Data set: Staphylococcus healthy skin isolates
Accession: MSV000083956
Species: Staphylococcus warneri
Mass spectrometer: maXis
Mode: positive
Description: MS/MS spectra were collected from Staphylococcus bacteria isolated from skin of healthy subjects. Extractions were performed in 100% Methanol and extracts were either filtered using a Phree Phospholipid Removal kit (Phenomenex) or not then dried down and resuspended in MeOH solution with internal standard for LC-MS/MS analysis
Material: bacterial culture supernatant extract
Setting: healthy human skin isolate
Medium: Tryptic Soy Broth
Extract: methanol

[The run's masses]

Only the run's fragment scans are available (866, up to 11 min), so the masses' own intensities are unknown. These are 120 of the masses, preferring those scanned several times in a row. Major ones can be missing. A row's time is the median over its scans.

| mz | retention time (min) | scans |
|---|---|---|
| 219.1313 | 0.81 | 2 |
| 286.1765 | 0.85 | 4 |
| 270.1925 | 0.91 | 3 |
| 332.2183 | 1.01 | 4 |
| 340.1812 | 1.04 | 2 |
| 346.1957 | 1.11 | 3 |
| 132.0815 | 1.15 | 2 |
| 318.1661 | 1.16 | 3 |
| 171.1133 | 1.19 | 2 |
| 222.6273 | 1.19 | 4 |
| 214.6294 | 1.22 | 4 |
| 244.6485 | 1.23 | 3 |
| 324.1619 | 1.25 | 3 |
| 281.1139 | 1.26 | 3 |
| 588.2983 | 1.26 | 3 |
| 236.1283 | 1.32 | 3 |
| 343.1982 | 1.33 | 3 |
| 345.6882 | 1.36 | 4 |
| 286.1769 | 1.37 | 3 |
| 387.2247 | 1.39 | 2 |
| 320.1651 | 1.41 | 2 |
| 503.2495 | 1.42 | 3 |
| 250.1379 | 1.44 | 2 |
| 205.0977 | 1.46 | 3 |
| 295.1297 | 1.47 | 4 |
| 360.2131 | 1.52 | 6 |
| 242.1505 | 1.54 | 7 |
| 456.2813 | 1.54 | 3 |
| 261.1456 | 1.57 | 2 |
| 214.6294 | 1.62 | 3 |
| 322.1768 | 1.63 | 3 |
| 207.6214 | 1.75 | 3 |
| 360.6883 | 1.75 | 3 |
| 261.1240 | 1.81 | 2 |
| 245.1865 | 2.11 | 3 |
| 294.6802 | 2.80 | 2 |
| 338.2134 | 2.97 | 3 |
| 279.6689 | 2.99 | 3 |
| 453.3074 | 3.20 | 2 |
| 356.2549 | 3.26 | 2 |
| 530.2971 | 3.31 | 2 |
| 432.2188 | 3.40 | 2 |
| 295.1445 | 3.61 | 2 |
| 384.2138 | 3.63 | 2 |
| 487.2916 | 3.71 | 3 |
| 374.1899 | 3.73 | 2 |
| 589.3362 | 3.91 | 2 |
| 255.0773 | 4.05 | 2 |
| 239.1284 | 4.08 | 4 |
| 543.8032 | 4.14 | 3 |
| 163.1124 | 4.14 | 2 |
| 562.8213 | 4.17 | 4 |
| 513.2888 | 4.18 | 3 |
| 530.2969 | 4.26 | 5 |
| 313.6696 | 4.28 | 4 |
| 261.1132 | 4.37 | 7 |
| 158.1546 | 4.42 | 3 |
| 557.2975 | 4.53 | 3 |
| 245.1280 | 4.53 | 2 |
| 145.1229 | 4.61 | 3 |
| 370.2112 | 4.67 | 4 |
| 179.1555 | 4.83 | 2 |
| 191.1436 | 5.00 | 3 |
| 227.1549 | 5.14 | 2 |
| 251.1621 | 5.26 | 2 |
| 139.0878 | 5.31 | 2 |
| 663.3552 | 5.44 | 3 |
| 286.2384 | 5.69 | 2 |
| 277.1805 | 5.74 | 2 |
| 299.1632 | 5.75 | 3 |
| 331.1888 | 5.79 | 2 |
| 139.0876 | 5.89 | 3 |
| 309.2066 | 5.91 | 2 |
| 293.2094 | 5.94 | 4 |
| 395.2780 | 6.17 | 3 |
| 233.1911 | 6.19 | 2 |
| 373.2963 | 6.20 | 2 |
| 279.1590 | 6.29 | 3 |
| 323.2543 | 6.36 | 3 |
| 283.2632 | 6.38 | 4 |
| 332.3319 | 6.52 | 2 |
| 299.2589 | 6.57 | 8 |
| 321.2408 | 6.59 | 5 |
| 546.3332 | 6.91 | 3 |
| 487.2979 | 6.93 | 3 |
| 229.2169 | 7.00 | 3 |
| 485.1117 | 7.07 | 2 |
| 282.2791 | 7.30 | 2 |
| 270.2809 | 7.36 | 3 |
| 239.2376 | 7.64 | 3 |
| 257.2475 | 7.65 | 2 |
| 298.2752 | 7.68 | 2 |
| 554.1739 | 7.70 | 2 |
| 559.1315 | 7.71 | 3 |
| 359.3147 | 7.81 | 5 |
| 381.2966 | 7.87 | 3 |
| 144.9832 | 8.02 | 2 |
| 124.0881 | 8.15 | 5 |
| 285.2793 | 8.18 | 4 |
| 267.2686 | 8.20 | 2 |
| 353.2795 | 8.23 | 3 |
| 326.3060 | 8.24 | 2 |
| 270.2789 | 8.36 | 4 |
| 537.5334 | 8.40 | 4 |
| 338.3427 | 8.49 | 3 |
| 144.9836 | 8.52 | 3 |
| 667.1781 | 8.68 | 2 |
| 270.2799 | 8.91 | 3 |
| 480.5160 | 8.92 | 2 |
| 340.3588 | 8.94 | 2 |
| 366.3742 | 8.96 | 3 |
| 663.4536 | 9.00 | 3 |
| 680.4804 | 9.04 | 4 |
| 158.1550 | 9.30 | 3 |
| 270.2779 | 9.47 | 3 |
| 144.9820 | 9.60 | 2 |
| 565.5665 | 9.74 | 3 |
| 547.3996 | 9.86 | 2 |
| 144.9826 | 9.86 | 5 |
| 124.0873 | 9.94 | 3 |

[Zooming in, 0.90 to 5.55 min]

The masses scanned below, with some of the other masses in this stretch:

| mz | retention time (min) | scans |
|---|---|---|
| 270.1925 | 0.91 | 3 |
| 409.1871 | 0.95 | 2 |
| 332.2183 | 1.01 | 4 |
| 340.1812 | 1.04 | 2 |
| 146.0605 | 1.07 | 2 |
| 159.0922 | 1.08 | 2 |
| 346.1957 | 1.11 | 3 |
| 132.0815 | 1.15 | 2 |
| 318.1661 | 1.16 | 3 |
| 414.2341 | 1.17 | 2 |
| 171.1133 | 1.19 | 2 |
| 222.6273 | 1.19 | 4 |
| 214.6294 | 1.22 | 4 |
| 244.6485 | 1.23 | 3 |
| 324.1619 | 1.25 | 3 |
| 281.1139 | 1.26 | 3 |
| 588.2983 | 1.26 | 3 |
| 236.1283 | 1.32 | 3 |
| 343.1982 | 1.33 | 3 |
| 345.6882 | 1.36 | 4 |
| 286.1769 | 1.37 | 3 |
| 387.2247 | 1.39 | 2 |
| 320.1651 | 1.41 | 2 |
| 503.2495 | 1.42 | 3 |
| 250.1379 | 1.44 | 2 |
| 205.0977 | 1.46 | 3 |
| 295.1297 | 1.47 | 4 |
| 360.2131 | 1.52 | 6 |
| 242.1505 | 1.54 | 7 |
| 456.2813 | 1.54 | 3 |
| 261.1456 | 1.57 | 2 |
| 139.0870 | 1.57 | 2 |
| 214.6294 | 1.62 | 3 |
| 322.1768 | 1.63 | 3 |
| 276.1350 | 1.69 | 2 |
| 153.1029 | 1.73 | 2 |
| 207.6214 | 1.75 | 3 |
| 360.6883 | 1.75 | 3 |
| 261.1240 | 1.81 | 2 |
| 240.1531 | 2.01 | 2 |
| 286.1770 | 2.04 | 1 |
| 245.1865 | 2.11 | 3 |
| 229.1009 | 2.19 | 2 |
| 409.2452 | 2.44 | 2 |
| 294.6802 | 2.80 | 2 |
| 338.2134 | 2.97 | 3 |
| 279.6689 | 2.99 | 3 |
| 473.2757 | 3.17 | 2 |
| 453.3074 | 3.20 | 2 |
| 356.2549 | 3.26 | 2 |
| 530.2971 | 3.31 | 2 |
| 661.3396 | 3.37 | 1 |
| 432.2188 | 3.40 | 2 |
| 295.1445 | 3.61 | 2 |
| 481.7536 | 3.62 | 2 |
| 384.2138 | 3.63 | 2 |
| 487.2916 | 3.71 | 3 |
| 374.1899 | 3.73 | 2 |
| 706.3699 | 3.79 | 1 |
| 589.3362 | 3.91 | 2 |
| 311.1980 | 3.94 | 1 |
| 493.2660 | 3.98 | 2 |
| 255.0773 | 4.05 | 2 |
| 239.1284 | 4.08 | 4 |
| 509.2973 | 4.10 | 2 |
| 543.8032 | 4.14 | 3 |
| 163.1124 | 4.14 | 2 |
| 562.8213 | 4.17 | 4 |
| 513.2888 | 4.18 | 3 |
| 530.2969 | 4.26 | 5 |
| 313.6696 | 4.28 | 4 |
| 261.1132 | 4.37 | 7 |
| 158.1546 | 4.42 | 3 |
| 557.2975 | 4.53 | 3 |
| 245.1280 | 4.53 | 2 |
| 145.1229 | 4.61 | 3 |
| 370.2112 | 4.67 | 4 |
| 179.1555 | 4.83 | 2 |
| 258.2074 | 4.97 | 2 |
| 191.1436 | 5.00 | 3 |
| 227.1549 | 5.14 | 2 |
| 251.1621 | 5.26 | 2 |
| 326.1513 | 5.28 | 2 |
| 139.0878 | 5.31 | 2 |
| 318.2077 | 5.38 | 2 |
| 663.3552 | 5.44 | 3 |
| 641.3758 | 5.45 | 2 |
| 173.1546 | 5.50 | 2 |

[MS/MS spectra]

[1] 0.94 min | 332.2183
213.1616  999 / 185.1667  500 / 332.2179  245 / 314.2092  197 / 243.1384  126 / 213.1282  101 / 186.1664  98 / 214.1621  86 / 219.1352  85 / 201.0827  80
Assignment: Ion C15H30N3O5+, likely [M+H]+ of C15H29N3O5; structure open. Estimated probability 0.96.
Structure candidates for C15H29N3O5 [M+H]+, most likely first: Ile-Val-Thr, CCC(C)C(N)C(=O)NC(C(=O)NC(C(=O)O)C(C)O)C(C)C 0.06 | Leu-Val-Thr, CC(C)CC(N)C(=O)NC(C(=O)NC(C(=O)O)C(C)O)C(C)C 0.06 | none of these 0.88
Fragment ions: 332.2179 C15H30N3O5+ precursor | 314.2092 C15H28N3O4+ loss of H2O | 213.1616 C11H21N2O2+ loss of C4H9NO3 | 185.1667 C10H21N2O+ loss of C5H9NO4

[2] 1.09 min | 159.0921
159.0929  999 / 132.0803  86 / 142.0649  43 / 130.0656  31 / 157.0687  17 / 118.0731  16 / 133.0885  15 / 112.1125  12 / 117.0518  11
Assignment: Ion C10H11N2+, likely [M+H]+ of C10H10N2; structure open. Estimated probability 0.84.
Structure candidates for C10H10N2 [M+H]+, most likely first: 1,2,3,4-tetrahydropyrrolo[2,3-b]indole, c1ccc2c3c([nH]c2c1)NCC3 0.38 | 1,5-Naphthalenediamine, Nc1cccc2c(N)cccc12 0.09 | 2-(1H-indol-3-yl)ethanimine, N=CCc1c[nH]c2ccccc12 0.04 | none of these 0.49
Fragment ions: 159.0929 C10H11N2+ precursor | 142.0649 C10H8N+ loss of NH3 | 132.0803 C9H10N+ loss of HCN | 130.0656 C9H8N+ loss of CH3N

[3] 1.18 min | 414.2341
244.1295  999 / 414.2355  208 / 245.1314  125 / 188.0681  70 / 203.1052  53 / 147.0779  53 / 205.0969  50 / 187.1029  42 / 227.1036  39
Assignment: Ion C18H32N5O6+, likely [M+H]+ of C18H31N5O6; structure open. Estimated probability 0.98.
Structure candidates for C18H31N5O6 [M+H]+, most likely first: CC(N)C(=O)NC(C(=O)N1CCCC1C(=O)NC(CCC(N)=O)C(=O)O)C(C)C (in silico) 0.06 | CCC(C)C(NC(=O)CN)C(=O)N1CCCC1C(=O)NC(CCC(N)=O)C(=O)O (in silico) 0.06 | CC(C)CC(NC(=O)CN)C(=O)N1CCCC1C(=O)NC(CCC(N)=O)C(=O)O (in silico) 0.04 | none of these 0.84
Fragment ions: 414.2355 C18H32N5O6+ precursor | 244.1295 C10H18N3O4+ loss of C8H14N2O2 | 205.0969 C11H13N2O2+ | 203.1052 C13H15O2+ | 147.0779 C5H11N2O3+

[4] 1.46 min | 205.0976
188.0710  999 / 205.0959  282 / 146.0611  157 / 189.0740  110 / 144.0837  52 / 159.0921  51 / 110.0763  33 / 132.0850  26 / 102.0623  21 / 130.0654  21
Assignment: Level 2: Tryptophan | C11H12N2O2 | [M+H]+ | NC(Cc1c[nH]c2ccccc12)C(=O)O Alternative with the same formula: O=C(O)CNCc1c[nH]c2ccccc12.
Fragment ions: 205.0959 C11H13N2O2+ precursor | 188.0710 C11H10NO2+ loss of NH3 | 159.0921 C10H11N2+ loss of CH2O2 | 146.0611 C9H8NO+ loss of C2H5NO

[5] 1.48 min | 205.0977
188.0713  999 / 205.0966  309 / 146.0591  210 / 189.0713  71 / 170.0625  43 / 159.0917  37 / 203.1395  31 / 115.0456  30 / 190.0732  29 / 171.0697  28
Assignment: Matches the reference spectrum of Tryptophan. Formula C11H12N2O2, ion [M+H]+, structure NC(Cc1c[nH]c2ccccc12)C(=O)O. Ambiguous: O=C(O)CNCc1c[nH]c2ccccc12 fits too.
Fragment ions: 205.0966 C11H13N2O2+ precursor | 188.0713 C11H10NO2+ loss of NH3 | 159.0917 C10H11N2+ loss of CH2O2 | 146.0591 C9H8NO+ loss of C2H5NO

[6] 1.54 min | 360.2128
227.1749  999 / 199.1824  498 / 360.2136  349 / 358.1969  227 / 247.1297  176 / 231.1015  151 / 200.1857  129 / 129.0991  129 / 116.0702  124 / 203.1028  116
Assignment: Ion C16H30N3O6+, likely [M+H]+ of C16H29N3O6; structure open. Estimated probability 0.94.
Structure candidates for C16H29N3O6 [M+H]+, most likely first: Leu-Leu-Asp, CC(C)CC(N)C(=O)NC(CC(C)C)C(=O)NC(CC(=O)O)C(=O)O 0.11 | Ile-Ile-Asp, CCC(C)C(N)C(=O)NC(C(=O)NC(CC(=O)O)C(=O)O)C(C)CC 0.10 | Leu-Ile-Asp, CCC(C)C(NC(=O)C(N)CC(C)C)C(=O)NC(CC(=O)O)C(=O)O 0.10 | Ile-Leu-Asp, CCC(C)C(N)C(=O)NC(CC(C)C)C(=O)NC(CC(=O)O)C(=O)O 0.10 | none of these 0.59
Fragment ions: 360.2136 C16H30N3O6+ precursor | 231.1015 C14H15O3+ | 227.1749 C12H23N2O2+ loss of C4H7NO4 | 203.1028 C8H15N2O4+ loss of C8H15NO2 | 199.1824 C11H23N2O+ loss of C5H7NO5 | 116.0702 C5H10NO2+

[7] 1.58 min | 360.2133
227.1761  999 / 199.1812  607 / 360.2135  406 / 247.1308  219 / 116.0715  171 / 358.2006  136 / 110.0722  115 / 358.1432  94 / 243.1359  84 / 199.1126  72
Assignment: Ion C16H30N3O6+, likely [M+H]+ of C16H29N3O6; structure open. Estimated probability 0.96.
Structure candidates for C16H29N3O6 [M+H]+, most likely first: Leu-Leu-Asp, CC(C)CC(N)C(=O)NC(CC(C)C)C(=O)NC(CC(=O)O)C(=O)O 0.11 | Ile-Ile-Asp, CCC(C)C(N)C(=O)NC(C(=O)NC(CC(=O)O)C(=O)O)C(C)CC 0.10 | Leu-Ile-Asp, CCC(C)C(NC(=O)C(N)CC(C)C)C(=O)NC(CC(=O)O)C(=O)O 0.10 | Ile-Leu-Asp, CCC(C)C(N)C(=O)NC(CC(C)C)C(=O)NC(CC(=O)O)C(=O)O 0.10 | none of these 0.59
Fragment ions: 360.2135 C16H30N3O6+ precursor | 227.1761 C12H23N2O2+ loss of C4H7NO4 | 199.1812 C11H23N2O+ loss of C5H7NO5 | 199.1126 C14H15O+ | 116.0715 C5H10NO2+ | 110.0722 C5H8N3+

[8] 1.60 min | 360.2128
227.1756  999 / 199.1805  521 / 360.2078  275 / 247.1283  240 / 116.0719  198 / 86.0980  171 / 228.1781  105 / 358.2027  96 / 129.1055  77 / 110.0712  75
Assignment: Ion C16H30N3O6+, likely [M+H]+ of C16H29N3O6; structure open. Estimated probability 0.96.
Structure candidates for C16H29N3O6 [M+H]+, most likely first: Leu-Leu-Asp, CC(C)CC(N)C(=O)NC(CC(C)C)C(=O)NC(CC(=O)O)C(=O)O 0.11 | Ile-Ile-Asp, CCC(C)C(N)C(=O)NC(C(=O)NC(CC(=O)O)C(=O)O)C(C)CC 0.10 | Leu-Ile-Asp, CCC(C)C(NC(=O)C(N)CC(C)C)C(=O)NC(CC(=O)O)C(=O)O 0.10 | Ile-Leu-Asp, CCC(C)C(N)C(=O)NC(CC(C)C)C(=O)NC(CC(=O)O)C(=O)O 0.10 | none of these 0.59
Fragment ions: 247.1283 C10H19N2O5+ loss of C6H11NO | 227.1756 C12H23N2O2+ loss of C4H7NO4 | 199.1805 C11H23N2O+ loss of C5H7NO5 | 116.0719 C5H10NO2+ | 110.0712 C5H8N3+ | 86.0980 C5H12N+

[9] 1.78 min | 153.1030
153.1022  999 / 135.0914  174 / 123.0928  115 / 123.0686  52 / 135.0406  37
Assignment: Composition C8H13N2O+; not identified further. Estimated probability 0.93.
Fragment ions: 153.1022 C8H13N2O+ precursor | 135.0914 C8H11N2+ loss of H2O | 123.0928 C7H11N2+ loss of CH2O

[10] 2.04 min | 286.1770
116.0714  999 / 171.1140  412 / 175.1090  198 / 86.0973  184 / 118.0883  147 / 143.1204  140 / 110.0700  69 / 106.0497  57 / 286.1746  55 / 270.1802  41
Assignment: Ion C13H24N3O4+, likely [M+H]+ of C13H23N3O4; structure open. Estimated probability 0.92. Class: Carboxylic acids and derivatives.
Structure candidates for C13H23N3O4 [M+H]+, most likely first: Gly-Leu-Pro, CC(C)CC(NC(=O)CN)C(=O)N1CCCC1C(=O)O 0.26 | Gly-Ile-Pro, CCC(C)C(NC(=O)CN)C(=O)N1CCCC1C(=O)O 0.11 | CC(C)CC(N)C(=O)NCC(=O)N1CCCC1C(=O)O 0.05 | none of these 0.58
Fragment ions: 286.1746 C13H24N3O4+ precursor | 175.1090 C7H15N2O3+ loss of C6H9NO | 171.1140 C8H15N2O2+ loss of C5H9NO2 | 116.0714 C5H10NO2+ loss of C8H14N2O2 | 110.0700 C5H8N3+ loss of C8H16O4 | 106.0497 C3H8NO3+ loss of C10H16N2O | 86.0973 C5H12N+

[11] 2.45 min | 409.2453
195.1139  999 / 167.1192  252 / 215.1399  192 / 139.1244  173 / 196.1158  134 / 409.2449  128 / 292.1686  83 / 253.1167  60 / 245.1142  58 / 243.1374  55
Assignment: Ion C20H33N4O5+, likely [M+H]+ of C20H32N4O5; structure open. Estimated probability 0.94.
Structure candidates for C20H32N4O5 [M+H]+, most likely first: CC(C)C(NC(=O)C1CCCN1C(=O)C1CCCN1C(=O)C1CCCN1)C(=O)O (in silico) 0.07 | CC(C)C(NC(=O)C1CCCN1C(=O)C1CCCN1)C(=O)N1CCCC1C(=O)O (in silico) 0.05 | none of these 0.88
Fragment ions: 409.2449 C20H33N4O5+ precursor | 253.1167 C12H17N2O4+ loss of C8H16N2O | 243.1374 C16H19O2+ loss of C4H14N4O3 | 215.1399 C10H19N2O3+ loss of C10H14N2O2 | 195.1139 C10H15N2O2+ | 167.1192 C9H15N2O+ | 139.1244 C8H15N2+

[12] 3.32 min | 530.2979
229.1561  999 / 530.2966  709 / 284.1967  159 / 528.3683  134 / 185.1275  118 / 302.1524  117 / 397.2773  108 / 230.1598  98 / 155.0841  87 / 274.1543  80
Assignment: Ion C27H40N5O6+, likely [M+H]+ of C27H39N5O6; structure open. Estimated probability 0.95.
Structure candidates for C27H39N5O6 [M+H]+, most likely first: CC(C)CC(NC(=O)C1CCCN1C(=O)C(Cc1ccccc1)NC(=O)C1CCCN1C(=O)CN)C(=O)O 0.16 | CCC(C)C(NC(=O)C1CCCN1C(=O)C(Cc1ccccc1)NC(=O)C1CCCN1C(=O)CN)C(=O)O 0.13 | none of these 0.71
Fragment ions: 530.2966 C27H40N5O6+ precursor | 302.1524 C16H20N3O3+ | 284.1967 C14H26N3O3+ | 274.1543 C15H20N3O2+ | 185.1275 C9H17N2O2+ | 155.0841 C12H11+

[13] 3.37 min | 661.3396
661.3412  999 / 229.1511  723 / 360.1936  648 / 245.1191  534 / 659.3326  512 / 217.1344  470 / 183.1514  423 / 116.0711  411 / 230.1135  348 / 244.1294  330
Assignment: Low-mass fragments fit 116.0711 C5H10NO2+. Formula: undetermined. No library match.

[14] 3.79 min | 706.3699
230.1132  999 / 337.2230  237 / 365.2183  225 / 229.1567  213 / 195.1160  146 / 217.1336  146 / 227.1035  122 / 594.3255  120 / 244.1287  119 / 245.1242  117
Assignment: Formula: undetermined. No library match.

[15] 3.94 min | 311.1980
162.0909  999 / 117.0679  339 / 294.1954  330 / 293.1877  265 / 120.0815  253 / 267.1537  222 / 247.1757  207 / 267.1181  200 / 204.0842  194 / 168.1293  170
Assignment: Losses from the precursor: H2O to 293.1877. Candidate ion formulas, none certain: C16H27N2O4+ 0.12. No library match.

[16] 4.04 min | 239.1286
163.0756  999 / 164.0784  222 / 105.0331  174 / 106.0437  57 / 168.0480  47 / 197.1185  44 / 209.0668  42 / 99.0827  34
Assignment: Ion C13H19O4+, likely [M+H]+ of C13H18O4; structure open. Estimated probability 0.98.
Fragment ions: 197.1185 C11H17O3+ loss of C2H2O | 163.0756 C10H11O2+ loss of C3H8O2 | 105.0331 C7H5O+ loss of C6H14O3

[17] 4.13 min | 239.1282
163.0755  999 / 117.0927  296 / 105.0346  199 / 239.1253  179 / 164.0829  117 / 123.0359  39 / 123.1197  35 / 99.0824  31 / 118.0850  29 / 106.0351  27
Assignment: Ion C13H19O4+, likely [M+H]+ of C13H18O4; structure open. Estimated probability 0.98.
Fragment ions: 239.1253 C13H19O4+ precursor | 163.0755 C10H11O2+ loss of C3H8O2 | 117.0927 C6H13O2+ loss of C7H6O2 | 105.0346 C7H5O+ loss of C6H14O3

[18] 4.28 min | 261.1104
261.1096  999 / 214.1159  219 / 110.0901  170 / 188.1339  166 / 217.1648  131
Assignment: Tentative composition C15H17O4+. A better scan would help confirm this.

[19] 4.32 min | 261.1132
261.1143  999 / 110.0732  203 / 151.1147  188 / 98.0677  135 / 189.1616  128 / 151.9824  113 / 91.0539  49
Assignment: Tentative composition C15H17O4+. A better scan would help confirm this.

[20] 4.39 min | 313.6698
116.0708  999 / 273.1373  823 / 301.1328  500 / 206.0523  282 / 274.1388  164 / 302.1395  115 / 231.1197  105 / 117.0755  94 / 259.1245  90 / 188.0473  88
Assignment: Formula: undetermined. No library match.

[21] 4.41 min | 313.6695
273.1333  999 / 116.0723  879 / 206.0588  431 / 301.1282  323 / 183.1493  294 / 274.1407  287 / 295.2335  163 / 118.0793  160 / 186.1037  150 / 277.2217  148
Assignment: Formula: undetermined. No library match.

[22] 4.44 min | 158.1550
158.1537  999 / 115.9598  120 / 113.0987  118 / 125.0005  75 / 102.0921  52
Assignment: Tentative composition C9H20NO+. A better scan would help confirm this.

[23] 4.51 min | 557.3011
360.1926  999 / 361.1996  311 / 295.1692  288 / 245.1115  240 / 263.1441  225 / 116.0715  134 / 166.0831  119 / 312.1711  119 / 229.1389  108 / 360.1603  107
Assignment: Tentative composition C29H41N4O7+. A better scan would help confirm this. Estimated probability 0.66.
Fragment ions: 312.1711 C18H22N3O2+ | 295.1692 C20H23O2+ | 263.1441 C19H19O+ | 166.0831 C4H12N3O4+ | 116.0715 C5H10NO2+

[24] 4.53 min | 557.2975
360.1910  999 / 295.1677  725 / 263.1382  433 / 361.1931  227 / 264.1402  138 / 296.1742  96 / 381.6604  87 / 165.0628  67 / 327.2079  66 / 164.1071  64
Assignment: Ion C29H41N4O7+, likely [M+H]+ of C29H40N4O7; structure open. A better scan would help confirm this. Estimated probability 0.75.
Fragment ions: 296.1742 C18H22N3O+ | 263.1382 C14H19N2O3+ | 164.1071 C10H14NO+

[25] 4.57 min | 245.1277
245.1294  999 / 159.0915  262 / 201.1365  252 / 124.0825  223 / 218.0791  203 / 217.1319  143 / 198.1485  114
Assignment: Tentative composition C14H17N2O2+. Estimated probability 0.60.
Structure candidates for C14H16N2O2 [M+H]+, most likely first: CC1CC2=C(C(=O)O1)C(C)Nc1ccccc1N2 0.12 | none of these 0.88
Fragment ions: 245.1294 C14H17N2O2+ precursor | 217.1319 C13H17N2O+ loss of CO | 201.1365 C13H17N2+ loss of CO2 | 159.0915 C10H11N2+ loss of C4H6O2

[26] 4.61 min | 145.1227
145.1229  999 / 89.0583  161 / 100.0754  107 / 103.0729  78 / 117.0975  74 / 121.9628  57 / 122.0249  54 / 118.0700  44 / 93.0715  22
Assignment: Ion C8H17O2+, likely [M+H]+ of C8H16O2; structure open.

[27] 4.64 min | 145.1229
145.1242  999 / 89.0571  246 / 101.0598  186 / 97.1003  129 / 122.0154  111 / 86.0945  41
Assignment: Low-mass fragments fit 97.1003 C7H13+. Formula: undetermined. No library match.

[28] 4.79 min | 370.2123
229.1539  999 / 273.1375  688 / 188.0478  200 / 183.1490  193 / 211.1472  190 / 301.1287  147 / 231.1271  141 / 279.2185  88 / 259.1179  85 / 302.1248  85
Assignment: Candidate ion formulas, none certain: C21H28N3O3+ 0.26. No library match.

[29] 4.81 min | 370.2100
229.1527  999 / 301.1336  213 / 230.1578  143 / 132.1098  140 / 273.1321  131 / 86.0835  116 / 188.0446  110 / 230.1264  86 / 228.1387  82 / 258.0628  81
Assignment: Formula: undetermined. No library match.

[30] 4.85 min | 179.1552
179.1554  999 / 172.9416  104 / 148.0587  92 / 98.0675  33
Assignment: Tentative composition C11H19N2+. A better scan would help confirm this.

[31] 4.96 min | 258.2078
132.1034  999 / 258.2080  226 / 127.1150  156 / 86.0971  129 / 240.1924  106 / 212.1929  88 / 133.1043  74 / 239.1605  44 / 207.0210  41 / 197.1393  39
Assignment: Ion C14H28NO3+, likely [M+H]+ of C14H27NO3; structure open. Estimated probability 0.92. Class: Carboxylic acids and derivatives. A better scan would help confirm this.
Fragment ions: 258.2080 C14H28NO3+ precursor | 132.1034 C6H14NO2+ loss of C8H14O | 86.0971 C5H12N+ loss of C9H16O3

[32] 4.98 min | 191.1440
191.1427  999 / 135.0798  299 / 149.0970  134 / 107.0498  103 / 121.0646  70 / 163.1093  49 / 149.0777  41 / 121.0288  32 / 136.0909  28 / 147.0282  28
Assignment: Composition C13H19O+; not identified further. Estimated probability 1.00.
Fragment ions: 191.1427 C13H19O+ precursor | 149.0970 C10H13O+ loss of C3H6 | 135.0798 C9H11O+ loss of C4H8 | 121.0646 C8H9O+ loss of C5H10 | 107.0498 C7H7O+ loss of C6H12

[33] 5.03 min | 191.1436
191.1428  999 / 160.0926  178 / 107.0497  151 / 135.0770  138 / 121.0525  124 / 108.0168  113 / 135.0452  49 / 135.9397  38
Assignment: Composition C13H19O+; not identified further. A better scan would help confirm this.

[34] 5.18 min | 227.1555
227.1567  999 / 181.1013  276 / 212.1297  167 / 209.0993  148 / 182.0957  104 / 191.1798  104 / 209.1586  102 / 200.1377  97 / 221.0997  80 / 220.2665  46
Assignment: Tentative composition C15H19N2+. A better scan would help confirm this.

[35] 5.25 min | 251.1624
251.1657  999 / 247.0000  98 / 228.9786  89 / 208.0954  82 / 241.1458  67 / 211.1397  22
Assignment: Tentative composition C15H23O3+. A better scan would help confirm this.

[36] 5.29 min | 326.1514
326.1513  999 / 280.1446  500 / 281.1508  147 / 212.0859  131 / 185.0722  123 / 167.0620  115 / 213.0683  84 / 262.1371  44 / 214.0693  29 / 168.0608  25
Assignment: Ion C18H20N3O3+, likely [M+H]+ of C18H19N3O3; structure open. Estimated probability 0.91.
Structure candidates for C18H19N3O3 [M+H]+, most likely first: CC(C)CC(NC(=O)c1cc2c(cn1)[nH]c1ccccc12)C(=O)O 0.51 | CCC(C)C(NC(=O)c1cc2c(cn1)[nH]c1ccccc12)C(=O)O 0.07 | none of these 0.42
Fragment ions: 326.1513 C18H20N3O3+ precursor | 280.1446 C17H18N3O+ loss of CH2O2 | 213.0683 C17H9+ | 185.0722 C11H9N2O+ loss of C7H11NO2 | 167.0620 C11H7N2+ loss of C7H13NO3

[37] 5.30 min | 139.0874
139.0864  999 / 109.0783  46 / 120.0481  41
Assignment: Composition C7H11N2O+; not identified further. A better scan would help confirm this.

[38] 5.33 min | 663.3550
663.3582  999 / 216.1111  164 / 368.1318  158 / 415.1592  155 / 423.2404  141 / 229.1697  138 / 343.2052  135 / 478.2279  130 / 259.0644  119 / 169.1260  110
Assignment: Tentative composition C30H56NaO14+. Another ion of the same compound would help confirm this.

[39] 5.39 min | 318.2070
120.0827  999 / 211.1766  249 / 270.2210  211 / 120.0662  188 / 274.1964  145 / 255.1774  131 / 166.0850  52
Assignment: Composition C19H28NO3+; not identified further. A better scan would help confirm this. Some main peaks are unassigned, so the spectrum may be mixed.

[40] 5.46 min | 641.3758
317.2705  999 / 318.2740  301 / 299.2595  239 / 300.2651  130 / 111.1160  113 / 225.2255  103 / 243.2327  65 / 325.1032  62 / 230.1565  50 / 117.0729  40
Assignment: Tentative composition C30H57O14+.
Fragment ions: 317.2705 C18H37O4+ | 299.2595 C18H35O3+ | 243.2327 C15H31O2+ | 111.1160 C8H15+

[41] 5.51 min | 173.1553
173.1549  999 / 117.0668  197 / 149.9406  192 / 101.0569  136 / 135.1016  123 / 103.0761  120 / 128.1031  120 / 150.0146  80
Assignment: Tentative composition C10H21O2+. A better scan would help confirm this.

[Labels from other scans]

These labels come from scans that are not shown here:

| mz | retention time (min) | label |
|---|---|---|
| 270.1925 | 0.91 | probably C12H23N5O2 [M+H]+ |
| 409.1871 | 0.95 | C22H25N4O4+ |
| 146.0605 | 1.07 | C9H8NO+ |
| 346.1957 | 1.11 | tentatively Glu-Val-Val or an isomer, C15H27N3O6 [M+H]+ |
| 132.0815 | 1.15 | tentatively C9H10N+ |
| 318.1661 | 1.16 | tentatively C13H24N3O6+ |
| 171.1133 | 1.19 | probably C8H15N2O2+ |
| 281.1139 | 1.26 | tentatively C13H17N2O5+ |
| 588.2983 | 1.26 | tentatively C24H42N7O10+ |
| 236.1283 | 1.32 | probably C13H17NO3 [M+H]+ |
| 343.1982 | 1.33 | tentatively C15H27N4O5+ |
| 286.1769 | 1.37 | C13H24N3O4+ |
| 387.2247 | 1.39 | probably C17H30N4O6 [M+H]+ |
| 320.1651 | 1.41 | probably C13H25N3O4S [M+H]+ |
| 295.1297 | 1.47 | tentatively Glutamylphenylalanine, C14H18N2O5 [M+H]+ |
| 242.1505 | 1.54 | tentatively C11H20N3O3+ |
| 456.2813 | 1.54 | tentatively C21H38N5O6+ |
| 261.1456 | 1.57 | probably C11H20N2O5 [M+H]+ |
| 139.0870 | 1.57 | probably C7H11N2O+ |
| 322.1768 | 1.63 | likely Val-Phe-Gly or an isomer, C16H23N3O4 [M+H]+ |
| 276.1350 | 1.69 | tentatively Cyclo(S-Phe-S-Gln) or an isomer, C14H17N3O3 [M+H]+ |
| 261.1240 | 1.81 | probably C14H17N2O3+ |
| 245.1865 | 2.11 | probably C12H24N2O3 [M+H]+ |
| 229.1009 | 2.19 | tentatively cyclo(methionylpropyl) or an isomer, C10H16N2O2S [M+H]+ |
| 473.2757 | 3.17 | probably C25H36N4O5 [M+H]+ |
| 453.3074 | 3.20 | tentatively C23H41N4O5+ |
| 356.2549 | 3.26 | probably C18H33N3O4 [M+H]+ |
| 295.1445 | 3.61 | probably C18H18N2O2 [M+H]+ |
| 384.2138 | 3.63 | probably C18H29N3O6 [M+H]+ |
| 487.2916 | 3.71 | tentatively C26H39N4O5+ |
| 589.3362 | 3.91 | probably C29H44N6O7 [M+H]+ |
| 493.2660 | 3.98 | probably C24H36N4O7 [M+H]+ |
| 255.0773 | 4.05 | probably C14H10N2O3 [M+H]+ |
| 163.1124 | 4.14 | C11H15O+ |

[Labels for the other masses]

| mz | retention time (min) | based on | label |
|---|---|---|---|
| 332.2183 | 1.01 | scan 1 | probably C15H29N3O5 [M+H]+ |
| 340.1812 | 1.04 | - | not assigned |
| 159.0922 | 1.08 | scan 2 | probably C10H10N2 [M+H]+ |
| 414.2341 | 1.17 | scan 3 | probably C18H31N5O6 [M+H]+ |
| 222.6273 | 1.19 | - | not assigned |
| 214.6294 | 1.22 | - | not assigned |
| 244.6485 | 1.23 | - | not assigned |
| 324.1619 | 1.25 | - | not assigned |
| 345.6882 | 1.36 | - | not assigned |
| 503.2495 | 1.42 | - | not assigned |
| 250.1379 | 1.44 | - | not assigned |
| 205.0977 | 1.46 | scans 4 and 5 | putatively Tryptophan or an isomer, C11H12N2O2 [M+H]+ |
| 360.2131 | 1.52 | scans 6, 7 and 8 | probably C16H29N3O6 [M+H]+ |
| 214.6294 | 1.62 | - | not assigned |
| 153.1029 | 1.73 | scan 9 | C8H13N2O+ |
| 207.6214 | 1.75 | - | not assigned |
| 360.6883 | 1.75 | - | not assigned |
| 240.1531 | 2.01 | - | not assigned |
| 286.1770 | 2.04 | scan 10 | probably C13H23N3O4 [M+H]+ |
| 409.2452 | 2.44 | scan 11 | probably C20H32N4O5 [M+H]+ |
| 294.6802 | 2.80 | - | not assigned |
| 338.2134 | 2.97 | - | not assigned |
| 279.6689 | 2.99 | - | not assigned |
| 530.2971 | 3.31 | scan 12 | probably C27H39N5O6 [M+H]+ |
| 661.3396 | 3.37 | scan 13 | not assigned |
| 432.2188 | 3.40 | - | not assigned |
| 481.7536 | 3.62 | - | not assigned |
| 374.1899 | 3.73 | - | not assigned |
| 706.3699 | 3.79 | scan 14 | not assigned |
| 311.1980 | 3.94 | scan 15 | not assigned |
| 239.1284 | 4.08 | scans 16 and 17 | probably C13H18O4 [M+H]+ |
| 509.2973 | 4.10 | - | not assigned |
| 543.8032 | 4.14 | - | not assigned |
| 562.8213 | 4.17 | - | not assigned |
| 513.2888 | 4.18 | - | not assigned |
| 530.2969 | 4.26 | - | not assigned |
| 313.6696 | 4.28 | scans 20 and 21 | not assigned |
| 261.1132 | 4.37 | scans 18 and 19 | tentatively C15H17O4+ |
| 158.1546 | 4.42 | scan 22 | tentatively C9H20NO+ |
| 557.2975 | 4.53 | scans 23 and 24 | probably C29H40N4O7 [M+H]+ |
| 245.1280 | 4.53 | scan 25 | tentatively C14H17N2O2+ |
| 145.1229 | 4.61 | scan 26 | probably C8H16O2 [M+H]+ |
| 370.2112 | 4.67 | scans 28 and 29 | not assigned |
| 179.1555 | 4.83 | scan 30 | tentatively C11H19N2+ |
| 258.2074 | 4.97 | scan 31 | probably C14H27NO3 [M+H]+ |
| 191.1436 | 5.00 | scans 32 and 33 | C13H19O+ |
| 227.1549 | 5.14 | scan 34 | tentatively C15H19N2+ |
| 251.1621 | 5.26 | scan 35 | tentatively C15H23O3+ |
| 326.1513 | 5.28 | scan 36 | probably C18H19N3O3 [M+H]+ |
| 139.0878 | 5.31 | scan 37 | probably C7H11N2O+ |
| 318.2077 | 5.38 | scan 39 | probably C19H28NO3+ (the spectrum may be mixed) |
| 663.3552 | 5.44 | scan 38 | tentatively C30H56NaO14+ |
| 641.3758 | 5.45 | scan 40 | tentatively C30H57O14+ |
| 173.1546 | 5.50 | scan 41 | tentatively C10H21O2+ |